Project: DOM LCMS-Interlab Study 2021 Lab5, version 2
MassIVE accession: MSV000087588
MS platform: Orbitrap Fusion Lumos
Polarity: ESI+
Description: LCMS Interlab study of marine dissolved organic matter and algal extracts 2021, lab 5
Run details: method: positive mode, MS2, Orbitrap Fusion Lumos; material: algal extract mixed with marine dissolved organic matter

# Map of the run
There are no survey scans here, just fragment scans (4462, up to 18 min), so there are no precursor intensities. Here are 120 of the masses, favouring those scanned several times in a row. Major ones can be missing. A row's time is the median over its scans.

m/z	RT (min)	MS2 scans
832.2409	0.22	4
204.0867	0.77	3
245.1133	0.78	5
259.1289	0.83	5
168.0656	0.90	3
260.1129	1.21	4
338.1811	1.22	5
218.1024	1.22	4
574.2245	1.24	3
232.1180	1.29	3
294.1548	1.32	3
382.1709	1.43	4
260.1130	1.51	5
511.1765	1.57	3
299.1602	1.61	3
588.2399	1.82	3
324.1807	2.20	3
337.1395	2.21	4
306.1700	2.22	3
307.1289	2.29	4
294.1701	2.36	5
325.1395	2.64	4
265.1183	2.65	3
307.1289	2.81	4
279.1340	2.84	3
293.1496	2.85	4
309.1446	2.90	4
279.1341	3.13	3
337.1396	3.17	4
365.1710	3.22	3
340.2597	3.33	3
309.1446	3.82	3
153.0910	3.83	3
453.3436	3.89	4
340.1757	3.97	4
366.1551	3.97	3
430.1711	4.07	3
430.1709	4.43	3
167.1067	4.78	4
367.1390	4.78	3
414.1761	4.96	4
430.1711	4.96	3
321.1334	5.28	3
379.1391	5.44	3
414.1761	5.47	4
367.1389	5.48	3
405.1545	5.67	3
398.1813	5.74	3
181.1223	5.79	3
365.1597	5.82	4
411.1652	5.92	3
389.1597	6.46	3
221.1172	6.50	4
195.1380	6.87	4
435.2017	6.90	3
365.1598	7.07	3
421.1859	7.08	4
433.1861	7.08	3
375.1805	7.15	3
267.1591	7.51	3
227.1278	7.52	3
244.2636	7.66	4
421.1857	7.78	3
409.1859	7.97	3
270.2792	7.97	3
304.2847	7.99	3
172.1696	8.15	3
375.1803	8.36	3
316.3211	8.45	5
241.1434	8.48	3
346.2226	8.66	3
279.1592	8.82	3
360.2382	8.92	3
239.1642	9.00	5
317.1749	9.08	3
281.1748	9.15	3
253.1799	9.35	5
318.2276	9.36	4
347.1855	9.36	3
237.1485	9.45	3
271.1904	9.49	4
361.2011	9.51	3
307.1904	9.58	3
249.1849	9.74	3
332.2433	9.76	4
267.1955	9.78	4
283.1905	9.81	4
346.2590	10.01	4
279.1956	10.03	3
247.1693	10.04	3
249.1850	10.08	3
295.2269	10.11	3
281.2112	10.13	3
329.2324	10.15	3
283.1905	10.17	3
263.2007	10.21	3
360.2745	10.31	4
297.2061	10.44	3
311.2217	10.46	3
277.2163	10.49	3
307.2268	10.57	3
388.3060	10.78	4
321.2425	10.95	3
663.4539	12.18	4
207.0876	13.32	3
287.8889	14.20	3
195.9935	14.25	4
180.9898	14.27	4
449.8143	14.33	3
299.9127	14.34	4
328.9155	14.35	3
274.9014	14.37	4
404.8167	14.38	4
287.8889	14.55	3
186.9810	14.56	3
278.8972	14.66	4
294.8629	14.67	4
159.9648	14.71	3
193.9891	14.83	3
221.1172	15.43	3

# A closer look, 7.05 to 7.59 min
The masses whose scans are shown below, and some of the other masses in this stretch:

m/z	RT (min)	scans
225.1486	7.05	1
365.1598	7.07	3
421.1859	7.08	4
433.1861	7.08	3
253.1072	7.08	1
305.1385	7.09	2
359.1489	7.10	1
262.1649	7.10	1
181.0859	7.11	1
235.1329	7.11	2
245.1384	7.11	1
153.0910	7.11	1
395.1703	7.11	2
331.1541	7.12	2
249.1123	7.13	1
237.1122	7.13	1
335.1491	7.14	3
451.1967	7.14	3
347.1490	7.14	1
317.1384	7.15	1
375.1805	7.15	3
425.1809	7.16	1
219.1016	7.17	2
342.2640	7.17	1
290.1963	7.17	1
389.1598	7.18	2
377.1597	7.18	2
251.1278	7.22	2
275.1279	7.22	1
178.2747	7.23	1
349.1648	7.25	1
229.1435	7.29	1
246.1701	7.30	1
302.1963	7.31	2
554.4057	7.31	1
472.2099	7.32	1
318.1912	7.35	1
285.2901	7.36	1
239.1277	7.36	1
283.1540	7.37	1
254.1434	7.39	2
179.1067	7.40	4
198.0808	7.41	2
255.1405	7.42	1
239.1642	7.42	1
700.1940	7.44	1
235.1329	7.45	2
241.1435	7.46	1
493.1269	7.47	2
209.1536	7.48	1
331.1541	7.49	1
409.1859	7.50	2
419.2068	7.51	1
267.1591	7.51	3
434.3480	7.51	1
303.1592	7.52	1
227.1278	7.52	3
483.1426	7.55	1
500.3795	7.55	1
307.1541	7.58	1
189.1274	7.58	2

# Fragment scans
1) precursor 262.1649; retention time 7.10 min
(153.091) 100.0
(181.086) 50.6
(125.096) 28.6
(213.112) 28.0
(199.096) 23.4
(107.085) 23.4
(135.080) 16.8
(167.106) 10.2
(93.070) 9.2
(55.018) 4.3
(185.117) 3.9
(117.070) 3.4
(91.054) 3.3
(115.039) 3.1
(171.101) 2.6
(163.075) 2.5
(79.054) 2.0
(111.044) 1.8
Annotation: Ion formula C12H24NO5+; adduct and structure open.
Assigned peaks: 55.018 C3H3O+ | 93.070 C7H9+ | 107.085 C8H11+ | 125.096 C8H13O+ | 135.080 C9H11O+ | 153.091 C9H13O2+ | 167.106 C10H15O2+ | 181.086 C10H13O3+ | 199.096 C10H15O4+ | 213.112 C11H17O4+

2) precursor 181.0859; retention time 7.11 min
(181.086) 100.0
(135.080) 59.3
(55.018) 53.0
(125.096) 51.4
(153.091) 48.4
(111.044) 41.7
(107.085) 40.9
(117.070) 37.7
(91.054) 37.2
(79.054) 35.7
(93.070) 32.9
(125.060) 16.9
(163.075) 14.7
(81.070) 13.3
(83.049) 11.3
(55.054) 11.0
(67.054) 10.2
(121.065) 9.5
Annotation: Ion formula C10H13O3+; adduct and structure open.
Assigned peaks: 55.018 C3H3O+ | 55.054 C4H7+ | 67.054 C5H7+ | 79.054 C6H7+ | 81.070 C6H9+ | 83.049 C5H7O+ (C5H6O2 lost) | 91.054 C7H7+ (C3H6O3 lost) | 93.070 C7H9+ (C3H4O3 lost) | 107.085 C8H11+ (C2H2O3 lost) | 111.044 C6H7O2+ (C4H6O lost) | 117.070 C9H9+ (CH2O2 + H2O lost) | 121.065 C8H9O+ (C2H4O2 lost) | 125.060 C7H9O2+ (C3H4O lost) | 125.096 C8H13O+ (C2O2 lost) | 135.080 C9H11O+ (CH2O2 lost) | 153.091 C9H13O2+ (CO lost) | 163.075 C10H11O2+ (H2O lost) | 181.086 C10H13O3+ (precursor)

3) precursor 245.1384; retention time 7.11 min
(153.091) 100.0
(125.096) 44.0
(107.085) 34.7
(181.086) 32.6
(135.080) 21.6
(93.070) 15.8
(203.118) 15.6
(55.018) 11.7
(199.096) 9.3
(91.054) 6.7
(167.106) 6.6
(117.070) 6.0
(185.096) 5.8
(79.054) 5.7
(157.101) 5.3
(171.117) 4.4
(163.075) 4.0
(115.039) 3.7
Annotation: Tentatively dimethyl 4-oxodecanedioate, COC(=O)CCCCCC(=O)CCC(=O)OC or a related isomer (C12H20O5, [M+H]+).
Structure candidates for C12H20O5 [M+H]+, most likely first: dimethyl 4-oxodecanedioate, COC(=O)CCCCCC(=O)CCC(=O)OC (0.38) | dimethyl 5-oxodecanedioate, COC(=O)CCCCC(=O)CCCC(=O)OC (0.04) | dimethyl 2-(3-oxobutyl)hexanedioate, COC(=O)CCCC(CCC(C)=O)C(=O)OC (0.03) | not listed (0.55)
Assigned peaks: 55.018 C3H3O+ | 79.054 C6H7+ | 91.054 C7H7+ | 93.070 C7H9+ | 107.085 C8H11+ | 117.070 C9H9+ | 125.096 C8H13O+ | 135.080 C9H11O+ | 153.091 C9H13O2+ (C3H8O3 lost) | 167.106 C10H15O2+ (C2H6O3 lost) | 181.086 C10H13O3+ | 199.096 C10H15O4+ (C2H6O lost)

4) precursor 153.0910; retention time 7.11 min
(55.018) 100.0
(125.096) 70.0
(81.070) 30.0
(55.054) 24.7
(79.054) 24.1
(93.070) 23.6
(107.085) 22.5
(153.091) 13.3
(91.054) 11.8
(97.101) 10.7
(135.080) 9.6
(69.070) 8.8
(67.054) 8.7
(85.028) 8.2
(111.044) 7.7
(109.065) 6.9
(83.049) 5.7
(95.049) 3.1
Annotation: Ion formula C9H13O2+; adduct and structure open.
Assigned peaks: 55.018 C3H3O+ (C6H10O lost) | 55.054 C4H7+ (C5H6O2 lost) | 67.054 C5H7+ (C4H6O2 lost) | 69.070 C5H9+ (C4H4O2 lost) | 79.054 C6H7+ (C3H6O2 lost) | 81.070 C6H9+ (C3H4O2 lost) | 83.049 C5H7O+ (C4H6O lost) | 85.028 C4H5O2+ (C5H8 lost) | 91.054 C7H7+ (C2H6O2 lost) | 93.070 C7H9+ (C2H4O2 lost) | 97.101 C7H13+ (C2O2 lost) | 107.085 C8H11+ (CH2O2 lost) | 109.065 C7H9O+ (C2H4O lost) | 111.044 C6H7O2+ (C3H6 lost) | 125.096 C8H13O+ (CO lost) | 135.080 C9H11O+ (H2O lost) | 153.091 C9H13O2+ (precursor)

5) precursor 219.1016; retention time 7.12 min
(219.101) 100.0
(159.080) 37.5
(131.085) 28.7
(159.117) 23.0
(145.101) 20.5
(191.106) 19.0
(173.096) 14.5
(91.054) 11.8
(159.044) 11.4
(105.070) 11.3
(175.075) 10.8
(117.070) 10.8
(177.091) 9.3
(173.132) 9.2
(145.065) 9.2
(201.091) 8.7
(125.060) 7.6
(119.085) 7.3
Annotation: Ion formula C13H15O3+; adduct and structure open.
Assigned peaks: 91.054 C7H7+ | 105.070 C8H9+ | 117.070 C9H9+ | 119.085 C9H11+ | 125.060 C7H9O2+ (C6H6O lost) | 131.085 C10H11+ (C3H4O3 lost) | 145.065 C10H9O+ (C3H6O2 lost) | 145.101 C11H13+ (C2H2O3 lost) | 159.044 C10H7O2+ (C3H8O lost) | 159.080 C11H11O+ (C2H4O2 lost) | 173.096 C12H13O+ (CH2O2 lost) | 175.075 C11H11O2+ (C2H4O lost) | 177.091 C11H13O2+ (C2H2O lost) | 191.106 C12H15O2+ (CO lost) | 201.091 C13H13O2+ (H2O lost) | 219.101 C13H15O3+ (precursor)

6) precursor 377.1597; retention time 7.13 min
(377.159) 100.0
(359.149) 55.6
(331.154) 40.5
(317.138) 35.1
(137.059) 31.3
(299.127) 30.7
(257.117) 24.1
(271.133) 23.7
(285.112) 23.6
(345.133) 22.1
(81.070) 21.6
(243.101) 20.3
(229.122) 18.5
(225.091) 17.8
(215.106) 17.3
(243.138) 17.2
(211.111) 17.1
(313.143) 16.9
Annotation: Ion formula C20H25O7+; adduct and structure open.
Assigned peaks: 81.070 C6H9+ | 137.059 C8H9O2+ | 211.111 C15H15O+ | 215.106 C14H15O2+ | 225.091 C15H13O2+ | 229.122 C15H17O2+ | 243.101 C15H15O3+ | 243.138 C16H19O2+ | 257.117 C16H17O3+ | 271.133 C17H19O3+ | 285.112 C17H17O4+ (C3H8O3 lost) | 299.127 C18H19O4+ (C2H6O3 lost) | 313.143 C19H21O4+ (CH2O2 + H2O lost) | 317.138 C18H21O5+ (C2H4O2 lost) | 331.154 C19H23O5+ (CH2O2 lost) | 345.133 C19H21O6+ (CH4O lost) | 359.149 C20H23O6+ (H2O lost) | 377.159 C20H25O7+ (precursor)

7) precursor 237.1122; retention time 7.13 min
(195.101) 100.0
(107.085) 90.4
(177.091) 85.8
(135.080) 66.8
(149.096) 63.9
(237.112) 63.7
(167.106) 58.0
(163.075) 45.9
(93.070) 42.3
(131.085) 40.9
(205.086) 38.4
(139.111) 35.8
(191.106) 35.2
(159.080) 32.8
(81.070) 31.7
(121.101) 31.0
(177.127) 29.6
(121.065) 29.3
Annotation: Ion formula C13H17O4+; adduct and structure open.
Assigned peaks: 81.070 C6H9+ | 93.070 C7H9+ | 107.085 C8H11+ | 121.065 C8H9O+ | 121.101 C9H13+ | 131.085 C10H11+ | 135.080 C9H11O+ | 139.111 C9H15O+ (C4H2O3 lost) | 149.096 C10H13O+ (C3H4O3 lost) | 159.080 C11H11O+ (C2H6O3 lost) | 163.075 C10H11O2+ (C3H6O2 lost) | 167.106 C10H15O2+ (C3H2O2 lost) | 177.091 C11H13O2+ (C2H4O2 lost) | 191.106 C12H15O2+ (CH2O2 lost) | 195.101 C11H15O3+ (C2H2O lost) | 205.086 C12H13O3+ (CH4O lost) | 237.112 C13H17O4+ (precursor)

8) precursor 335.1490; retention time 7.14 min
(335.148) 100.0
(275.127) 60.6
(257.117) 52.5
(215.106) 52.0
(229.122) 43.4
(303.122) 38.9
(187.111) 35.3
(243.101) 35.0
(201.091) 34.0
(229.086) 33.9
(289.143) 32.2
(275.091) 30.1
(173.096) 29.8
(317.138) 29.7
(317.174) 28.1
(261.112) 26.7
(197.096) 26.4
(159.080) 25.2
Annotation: Ion formula C18H23O6+; adduct and structure open.
Assigned peaks: 159.080 C11H11O+ | 173.096 C12H13O+ | 187.111 C13H15O+ | 197.096 C14H13O+ | 201.091 C13H13O2+ | 215.106 C14H15O2+ | 229.086 C14H13O3+ | 229.122 C15H17O2+ | 243.101 C15H15O3+ (C3H8O3 lost) | 257.117 C16H17O3+ (C2H6O3 lost) | 261.112 C15H17O4+ (C3H6O2 lost) | 275.091 C15H15O5+ (C3H8O lost) | 275.127 C16H19O4+ (C2H4O2 lost) | 289.143 C17H21O4+ (CH2O2 lost) | 303.122 C17H19O5+ (CH4O lost) | 317.138 C18H21O5+ (H2O lost) | 335.148 C18H23O6+ (precursor)

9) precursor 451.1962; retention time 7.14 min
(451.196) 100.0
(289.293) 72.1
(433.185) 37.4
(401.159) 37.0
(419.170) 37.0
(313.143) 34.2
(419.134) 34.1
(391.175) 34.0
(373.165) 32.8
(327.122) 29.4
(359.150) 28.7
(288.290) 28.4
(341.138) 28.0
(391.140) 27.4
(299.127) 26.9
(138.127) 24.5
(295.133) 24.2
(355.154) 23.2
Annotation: Ion formula probably C23H31O9+.
Assigned peaks: 299.127 C18H19O4+ | 313.143 C19H21O4+ | 341.138 C20H21O5+ | 355.154 C21H23O5+ | 373.165 C21H25O6+ (C2H6O3 lost) | 391.175 C21H27O7+ (C2H4O2 lost) | 401.159 C22H25O7+ | 419.170 C22H27O8+ (CH4O lost) | 433.185 C23H29O8+ (H2O lost) | 451.196 C23H31O9+ (precursor)

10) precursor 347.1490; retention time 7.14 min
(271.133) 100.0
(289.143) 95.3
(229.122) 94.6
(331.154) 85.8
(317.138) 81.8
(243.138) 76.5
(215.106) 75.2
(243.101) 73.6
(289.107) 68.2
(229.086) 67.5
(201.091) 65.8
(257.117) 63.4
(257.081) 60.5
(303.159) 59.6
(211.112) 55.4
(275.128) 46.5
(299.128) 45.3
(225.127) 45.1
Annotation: Ion formula C19H23O6+; adduct and structure open.
Assigned peaks: 201.091 C13H13O2+ | 211.112 C15H15O+ | 215.106 C14H15O2+ | 225.127 C16H17O+ | 229.086 C14H13O3+ | 229.122 C15H17O2+ | 243.101 C15H15O3+ | 243.138 C16H19O2+ | 257.081 C15H13O4+ (C4H10O2 lost) | 257.117 C16H17O3+ (C3H6O3 lost) | 271.133 C17H19O3+ (C2H4O3 lost) | 275.128 C16H19O4+ (C3H4O2 lost) | 289.107 C16H17O5+ (C3H6O lost) | 289.143 C17H21O4+ (C2H2O2 lost) | 299.128 C18H19O4+ (CH4O2 lost) | 303.159 C18H23O4+ (CO2 lost) | 317.138 C18H21O5+ (CH2O lost)

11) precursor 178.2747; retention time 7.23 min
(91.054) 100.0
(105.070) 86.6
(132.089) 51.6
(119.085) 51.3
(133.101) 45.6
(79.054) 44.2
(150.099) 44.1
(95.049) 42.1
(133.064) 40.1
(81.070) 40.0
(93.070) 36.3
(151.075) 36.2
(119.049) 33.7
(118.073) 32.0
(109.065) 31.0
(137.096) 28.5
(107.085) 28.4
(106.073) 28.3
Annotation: Unknown.

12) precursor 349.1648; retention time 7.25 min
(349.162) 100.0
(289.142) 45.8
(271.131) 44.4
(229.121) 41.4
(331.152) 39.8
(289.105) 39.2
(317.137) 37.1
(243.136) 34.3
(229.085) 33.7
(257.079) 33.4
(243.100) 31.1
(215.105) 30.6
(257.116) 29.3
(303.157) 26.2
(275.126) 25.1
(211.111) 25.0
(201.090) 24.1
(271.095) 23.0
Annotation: Likely formula C19H24O6 ([M+H]+, ion C19H25O6+).
Assigned peaks: 201.090 C13H13O2+ | 211.111 C15H15O+ | 215.105 C14H15O2+ | 229.085 C14H13O3+ | 229.121 C15H17O2+ | 243.100 C15H15O3+ | 243.136 C16H19O2+ | 349.162 C19H25O6+ (precursor)

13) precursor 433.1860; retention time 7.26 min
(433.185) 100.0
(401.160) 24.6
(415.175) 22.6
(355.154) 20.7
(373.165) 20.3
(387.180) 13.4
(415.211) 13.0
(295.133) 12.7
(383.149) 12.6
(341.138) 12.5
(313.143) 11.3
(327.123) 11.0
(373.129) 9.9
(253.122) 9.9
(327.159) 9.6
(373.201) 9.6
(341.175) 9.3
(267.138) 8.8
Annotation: Likely formula C23H28O8 ([M+H]+, ion C23H29O8+).
Assigned peaks: 253.122 C17H17O2+ | 267.138 C18H19O2+ | 295.133 C19H19O3+ | 313.143 C19H21O4+ | 327.123 C19H19O5+ | 327.159 C20H23O4+ | 341.138 C20H21O5+ (C3H8O3 lost) | 341.175 C21H25O4+ (C2H4O4 lost) | 355.154 C21H23O5+ (C2H6O3 lost) | 383.149 C22H23O6+ | 387.180 C22H27O6+ (CH2O2 lost) | 401.160 C22H25O7+ (CH4O lost) | 415.175 C23H27O7+ (H2O lost) | 433.185 C23H29O8+ (precursor)

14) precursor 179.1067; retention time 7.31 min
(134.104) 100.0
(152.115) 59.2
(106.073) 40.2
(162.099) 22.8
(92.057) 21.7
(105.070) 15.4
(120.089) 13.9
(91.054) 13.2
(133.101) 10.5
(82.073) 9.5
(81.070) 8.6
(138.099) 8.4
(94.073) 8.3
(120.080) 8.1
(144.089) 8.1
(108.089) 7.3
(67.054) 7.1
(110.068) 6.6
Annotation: Ion formula probably C11H15O2+. Some main peaks are unassigned, so the spectrum may be mixed.

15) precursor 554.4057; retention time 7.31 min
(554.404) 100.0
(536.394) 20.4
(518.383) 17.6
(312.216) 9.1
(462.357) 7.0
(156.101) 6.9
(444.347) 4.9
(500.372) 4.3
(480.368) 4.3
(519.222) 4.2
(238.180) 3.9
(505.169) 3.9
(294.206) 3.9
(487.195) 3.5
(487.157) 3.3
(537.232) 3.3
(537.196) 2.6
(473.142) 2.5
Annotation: Ion formula probably C31H56NO7+. A better scan would help confirm this.
Assigned peaks: 156.101 C8H14NO2+ | 238.180 C14H24NO2+ | 294.206 C17H28NO3+ | 312.216 C17H30NO4+ | 444.347 C28H46NO3+ | 462.357 C28H48NO4+ (C3H8O3 lost) | 480.368 C28H50NO5+ (C3H6O2 lost) | 500.372 C31H50NO4+ (3 H2O lost) | 518.383 C31H52NO5+ (2 H2O lost) | 536.394 C31H54NO6+ (H2O lost) | 554.404 C31H56NO7+ (precursor)

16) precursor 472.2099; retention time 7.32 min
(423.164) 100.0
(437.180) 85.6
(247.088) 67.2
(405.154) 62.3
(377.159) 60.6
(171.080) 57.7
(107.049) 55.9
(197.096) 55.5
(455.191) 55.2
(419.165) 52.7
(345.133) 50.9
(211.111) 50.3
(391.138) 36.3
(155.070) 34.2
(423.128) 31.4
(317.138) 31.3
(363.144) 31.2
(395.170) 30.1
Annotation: By mass alone: 155.070 C8H11O3+, 107.049 C7H7O+.

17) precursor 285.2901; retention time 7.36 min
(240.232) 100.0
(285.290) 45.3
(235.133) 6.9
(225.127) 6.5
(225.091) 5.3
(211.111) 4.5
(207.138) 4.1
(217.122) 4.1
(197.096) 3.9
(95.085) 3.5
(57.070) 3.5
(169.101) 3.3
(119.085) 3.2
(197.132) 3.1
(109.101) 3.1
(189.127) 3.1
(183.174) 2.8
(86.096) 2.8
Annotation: Tentatively N-[3-(Dimethylamino)propyl]dodecanamide, CCCCCCCCCCCC(=O)NCCCN(C)C or a related isomer (C17H36N2O, [M+H]+).
Assigned peaks: 240.232 C15H30NO+ (C2H7N lost) | 285.290 C17H37N2O+ (precursor)

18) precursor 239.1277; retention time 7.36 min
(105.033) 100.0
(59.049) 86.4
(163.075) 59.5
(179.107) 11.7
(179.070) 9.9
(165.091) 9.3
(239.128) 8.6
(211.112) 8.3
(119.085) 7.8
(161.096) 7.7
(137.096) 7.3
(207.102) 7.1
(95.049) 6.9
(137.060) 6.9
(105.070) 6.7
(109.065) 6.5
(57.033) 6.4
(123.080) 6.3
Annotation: Likely formula C13H18O4 ([M+H]+, ion C13H19O4+).
Structure candidates for C13H18O4 [M+H]+, most likely first: 2-[2-(2-methoxyethoxy)ethoxy]-1-phenylethanone, COCCOCCOCC(=O)c1ccccc1 (0.14) | 1-(2-hydroxypropoxy)propan-2-yl benzoate, CC(O)COCC(C)OC(=O)c1ccccc1 (0.09) | not listed (0.77)
Assigned peaks: 57.033 C3H5O+ | 59.049 C3H7O+ | 95.049 C6H7O+ | 105.033 C7H5O+ | 105.070 C8H9+ | 109.065 C7H9O+ | 119.085 C9H11+ | 123.080 C8H11O+ | 137.060 C8H9O2+ | 137.096 C9H13O+ | 161.096 C11H13O+ (C2H6O3 lost) | 163.075 C10H11O2+ (C3H8O2 lost) | 165.091 C10H13O2+ (C3H6O2 lost) | 179.070 C10H11O3+ (C3H8O lost) | 179.107 C11H15O2+ (C2H4O2 lost) | 207.102 C12H15O3+ (CH4O lost) | 239.128 C13H19O4+ (precursor)

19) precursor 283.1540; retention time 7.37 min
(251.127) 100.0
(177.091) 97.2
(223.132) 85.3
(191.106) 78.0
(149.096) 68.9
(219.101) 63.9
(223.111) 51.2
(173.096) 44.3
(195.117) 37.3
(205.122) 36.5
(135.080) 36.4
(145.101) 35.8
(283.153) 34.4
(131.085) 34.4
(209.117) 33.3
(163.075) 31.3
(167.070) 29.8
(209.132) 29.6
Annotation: Likely formula C15H22O5 ([M+H]+, ion C15H23O5+).
Assigned peaks: 131.085 C10H11+ | 135.080 C9H11O+ | 145.101 C11H13+ | 149.096 C10H13O+ | 163.075 C10H11O2+ | 167.070 C9H11O3+ | 173.096 C12H13O+ | 177.091 C11H13O2+ | 191.106 C12H15O2+ (C3H8O3 lost) | 205.122 C13H17O2+ (C2H6O3 lost) | 209.117 C12H17O3+ (C3H6O2 lost) | 219.101 C13H15O3+ | 223.132 C13H19O3+ (C2H4O2 lost) | 251.127 C14H19O4+ (CH4O lost) | 283.153 C15H23O5+ (precursor)

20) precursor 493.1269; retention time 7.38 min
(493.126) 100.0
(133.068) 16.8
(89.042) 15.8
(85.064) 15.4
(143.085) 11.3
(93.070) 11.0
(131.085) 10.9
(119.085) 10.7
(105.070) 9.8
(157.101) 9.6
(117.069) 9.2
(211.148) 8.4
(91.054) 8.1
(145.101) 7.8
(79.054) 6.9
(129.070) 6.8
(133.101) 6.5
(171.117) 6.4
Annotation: By mass alone: 171.117 C13H15+, 157.101 C12H13+, 145.101 C11H13+, 143.085 C11H11+, 133.101 C10H13+, 131.085 C10H11+, 129.070 C10H9+, 119.085 C9H11+, 117.069 C9H9+, 105.070 C8H9+, 93.070 C7H9+, 91.054 C7H7+, 85.064 C5H9O+, 79.054 C6H7+. Possible markers: 91.054 (benzyl or tropylium). Formula candidates: C22H25N2O9S+, score 0.10.

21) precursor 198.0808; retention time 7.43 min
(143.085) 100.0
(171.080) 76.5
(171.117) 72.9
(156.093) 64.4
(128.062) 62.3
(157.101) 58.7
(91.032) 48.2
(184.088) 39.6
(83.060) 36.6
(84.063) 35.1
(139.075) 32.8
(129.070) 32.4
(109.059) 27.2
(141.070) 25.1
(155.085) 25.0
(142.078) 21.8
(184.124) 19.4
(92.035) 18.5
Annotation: Ion formula probably C7H12N5S+. Some main peaks are unassigned, so the spectrum may be mixed.

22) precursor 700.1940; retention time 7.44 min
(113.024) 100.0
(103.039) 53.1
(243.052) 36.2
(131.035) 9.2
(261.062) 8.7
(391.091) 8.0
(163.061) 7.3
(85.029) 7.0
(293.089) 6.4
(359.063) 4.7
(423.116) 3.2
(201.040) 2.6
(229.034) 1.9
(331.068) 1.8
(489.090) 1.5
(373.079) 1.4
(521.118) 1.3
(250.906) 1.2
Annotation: Ion formula probably C26H38NO21+.
Assigned peaks: 85.029 C4H5O2+ | 103.039 C4H7O3+ | 113.024 C5H5O3+ | 243.052 C13H9NO4+•

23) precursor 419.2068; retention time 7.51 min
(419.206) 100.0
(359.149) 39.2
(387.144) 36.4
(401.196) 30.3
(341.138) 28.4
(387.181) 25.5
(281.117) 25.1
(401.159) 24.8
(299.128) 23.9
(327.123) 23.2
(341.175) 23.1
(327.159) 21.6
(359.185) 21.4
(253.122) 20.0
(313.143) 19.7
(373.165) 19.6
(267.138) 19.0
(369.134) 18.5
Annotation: Ion formula probably C23H31O7+.
Assigned peaks: 253.122 C17H17O2+ | 267.138 C18H19O2+ | 299.128 C18H19O4+ | 313.143 C19H21O4+ | 327.159 C20H23O4+ (C3H8O3 lost) | 341.138 C20H21O5+ | 341.175 C21H25O4+ (C2H6O3 lost) | 359.149 C20H23O6+ (C3H8O lost) | 359.185 C21H27O5+ (C2H4O2 lost) | 373.165 C21H25O6+ (C2H6O lost) | 401.196 C23H29O6+ (H2O lost) | 419.206 C23H31O7+ (precursor)

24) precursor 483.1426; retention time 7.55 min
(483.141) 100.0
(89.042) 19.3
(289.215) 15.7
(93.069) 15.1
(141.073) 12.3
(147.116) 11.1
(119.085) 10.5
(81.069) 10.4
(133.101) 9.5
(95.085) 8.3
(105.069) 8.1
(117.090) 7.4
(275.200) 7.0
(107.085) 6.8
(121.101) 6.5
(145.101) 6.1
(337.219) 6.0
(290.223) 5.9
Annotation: By mass alone: 147.116 C11H15+, 145.101 C11H13+, 133.101 C10H13+, 121.101 C9H13+, 119.085 C9H11+, 117.090 C6H13O2+, 107.085 C8H11+, 105.069 C8H9+, 95.085 C7H11+, 93.069 C7H9+, 81.069 C6H9+.

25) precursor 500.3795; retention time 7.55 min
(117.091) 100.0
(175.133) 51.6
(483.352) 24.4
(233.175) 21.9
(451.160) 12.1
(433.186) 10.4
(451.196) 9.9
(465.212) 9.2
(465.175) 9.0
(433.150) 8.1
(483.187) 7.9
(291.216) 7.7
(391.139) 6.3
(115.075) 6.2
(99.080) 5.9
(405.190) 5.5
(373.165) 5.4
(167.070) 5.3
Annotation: Tentatively PPG (8), CC(O)COC(C)COC(C)COC(C)COC(C)COC(C)COC(C)COC(C)CO or a related isomer (C24H50O9, [M+NH4]+). A better scan would help confirm this.
Structure candidates for C24H50O9 [M+NH4]+, most likely first: PPG (8), CC(O)COC(C)COC(C)COC(C)COC(C)COC(C)COC(C)COC(C)CO (0.27) | not listed (0.73)
Assigned peaks: 99.080 C6H11O+ | 115.075 C6H11O2+ | 117.091 C6H13O2+ | 167.070 C9H11O3+ | 175.133 C9H19O3+ | 233.175 C12H25O4+ | 483.352 C24H51O9+ (NH3 lost)

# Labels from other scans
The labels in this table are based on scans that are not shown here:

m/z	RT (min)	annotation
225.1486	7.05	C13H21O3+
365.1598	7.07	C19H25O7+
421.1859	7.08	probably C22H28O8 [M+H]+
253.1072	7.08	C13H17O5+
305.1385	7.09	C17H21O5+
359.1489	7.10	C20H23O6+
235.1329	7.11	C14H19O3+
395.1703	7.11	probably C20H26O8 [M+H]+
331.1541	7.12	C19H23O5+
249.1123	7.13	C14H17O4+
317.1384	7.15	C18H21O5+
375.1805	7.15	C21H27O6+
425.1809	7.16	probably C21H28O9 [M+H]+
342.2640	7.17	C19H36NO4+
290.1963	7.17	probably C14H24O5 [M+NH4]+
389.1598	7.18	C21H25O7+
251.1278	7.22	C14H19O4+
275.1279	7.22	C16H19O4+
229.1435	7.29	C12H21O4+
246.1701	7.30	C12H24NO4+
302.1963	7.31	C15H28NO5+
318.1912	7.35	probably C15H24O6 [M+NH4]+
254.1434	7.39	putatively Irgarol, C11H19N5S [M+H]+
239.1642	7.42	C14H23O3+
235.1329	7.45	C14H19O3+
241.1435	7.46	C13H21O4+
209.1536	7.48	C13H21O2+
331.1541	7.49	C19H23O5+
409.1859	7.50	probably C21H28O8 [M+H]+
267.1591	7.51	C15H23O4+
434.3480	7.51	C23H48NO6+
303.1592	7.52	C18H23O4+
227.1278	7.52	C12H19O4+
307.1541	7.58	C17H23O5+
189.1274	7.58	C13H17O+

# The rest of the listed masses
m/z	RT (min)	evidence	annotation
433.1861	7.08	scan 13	probably C23H28O8 [M+H]+
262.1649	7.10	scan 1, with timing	probably [M+NH4]+ of the molecule that gives 245.1384 (tentatively dimethyl 4-oxodecanedioate or an isomer)
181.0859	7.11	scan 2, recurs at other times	C10H13O3+ (perhaps background, or a peak's tail)
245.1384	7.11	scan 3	tentatively dimethyl 4-oxodecanedioate or an isomer, C12H20O5 [M+H]+
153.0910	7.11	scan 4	C9H13O2+
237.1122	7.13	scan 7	C13H17O4+
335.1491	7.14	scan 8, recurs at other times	C18H23O6+ (perhaps background, or a peak's tail)
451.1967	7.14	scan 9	tentatively C23H31O9+
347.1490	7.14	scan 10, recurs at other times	C19H23O6+ (perhaps background, or a peak's tail)
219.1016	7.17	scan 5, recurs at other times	C13H15O3+ (perhaps background, or a peak's tail)
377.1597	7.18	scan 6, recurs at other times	C20H25O7+ (perhaps background, or a peak's tail)
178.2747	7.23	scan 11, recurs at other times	no label (perhaps background, or a peak's tail)
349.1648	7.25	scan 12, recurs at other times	probably C19H24O6 [M+H]+ (perhaps background, or a peak's tail)
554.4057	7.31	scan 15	tentatively C31H56NO7+
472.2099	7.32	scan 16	no label
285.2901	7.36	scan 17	tentatively N-[3-(Dimethylamino)propyl]dodecanamide or an isomer, C17H36N2O [M+H]+, usually a lab contaminant
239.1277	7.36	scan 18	probably C13H18O4 [M+H]+
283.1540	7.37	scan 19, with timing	probably [M+H-H2O]+ of the molecule that gives 318.1912 (C15H24O6)
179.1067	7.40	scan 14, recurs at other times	tentatively C11H15O2+ (the spectrum may be mixed) (perhaps background, or a peak's tail)
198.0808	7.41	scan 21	tentatively C7H12N5S+ (the spectrum may be mixed)
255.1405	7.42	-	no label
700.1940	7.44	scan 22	tentatively C26H38NO21+
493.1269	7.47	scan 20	no label
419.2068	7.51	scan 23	tentatively C23H31O7+
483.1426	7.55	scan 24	no label
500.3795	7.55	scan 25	tentatively PPG (8) or an isomer, C24H50O9 [M+NH4]+, usually a lab contaminant

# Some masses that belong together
- At 7.11 min, 2 masses probably come from one molecule, tentatively dimethyl 4-oxodecanedioate or an isomer (C12H20O5): 245.1384 [M+H]+ and 262.1649 [M+NH4]+.
- At 7.35 min, 2 masses probably come from one molecule, C15H24O6: 318.1912 [M+NH4]+ and 283.1540 [M+H-H2O]+.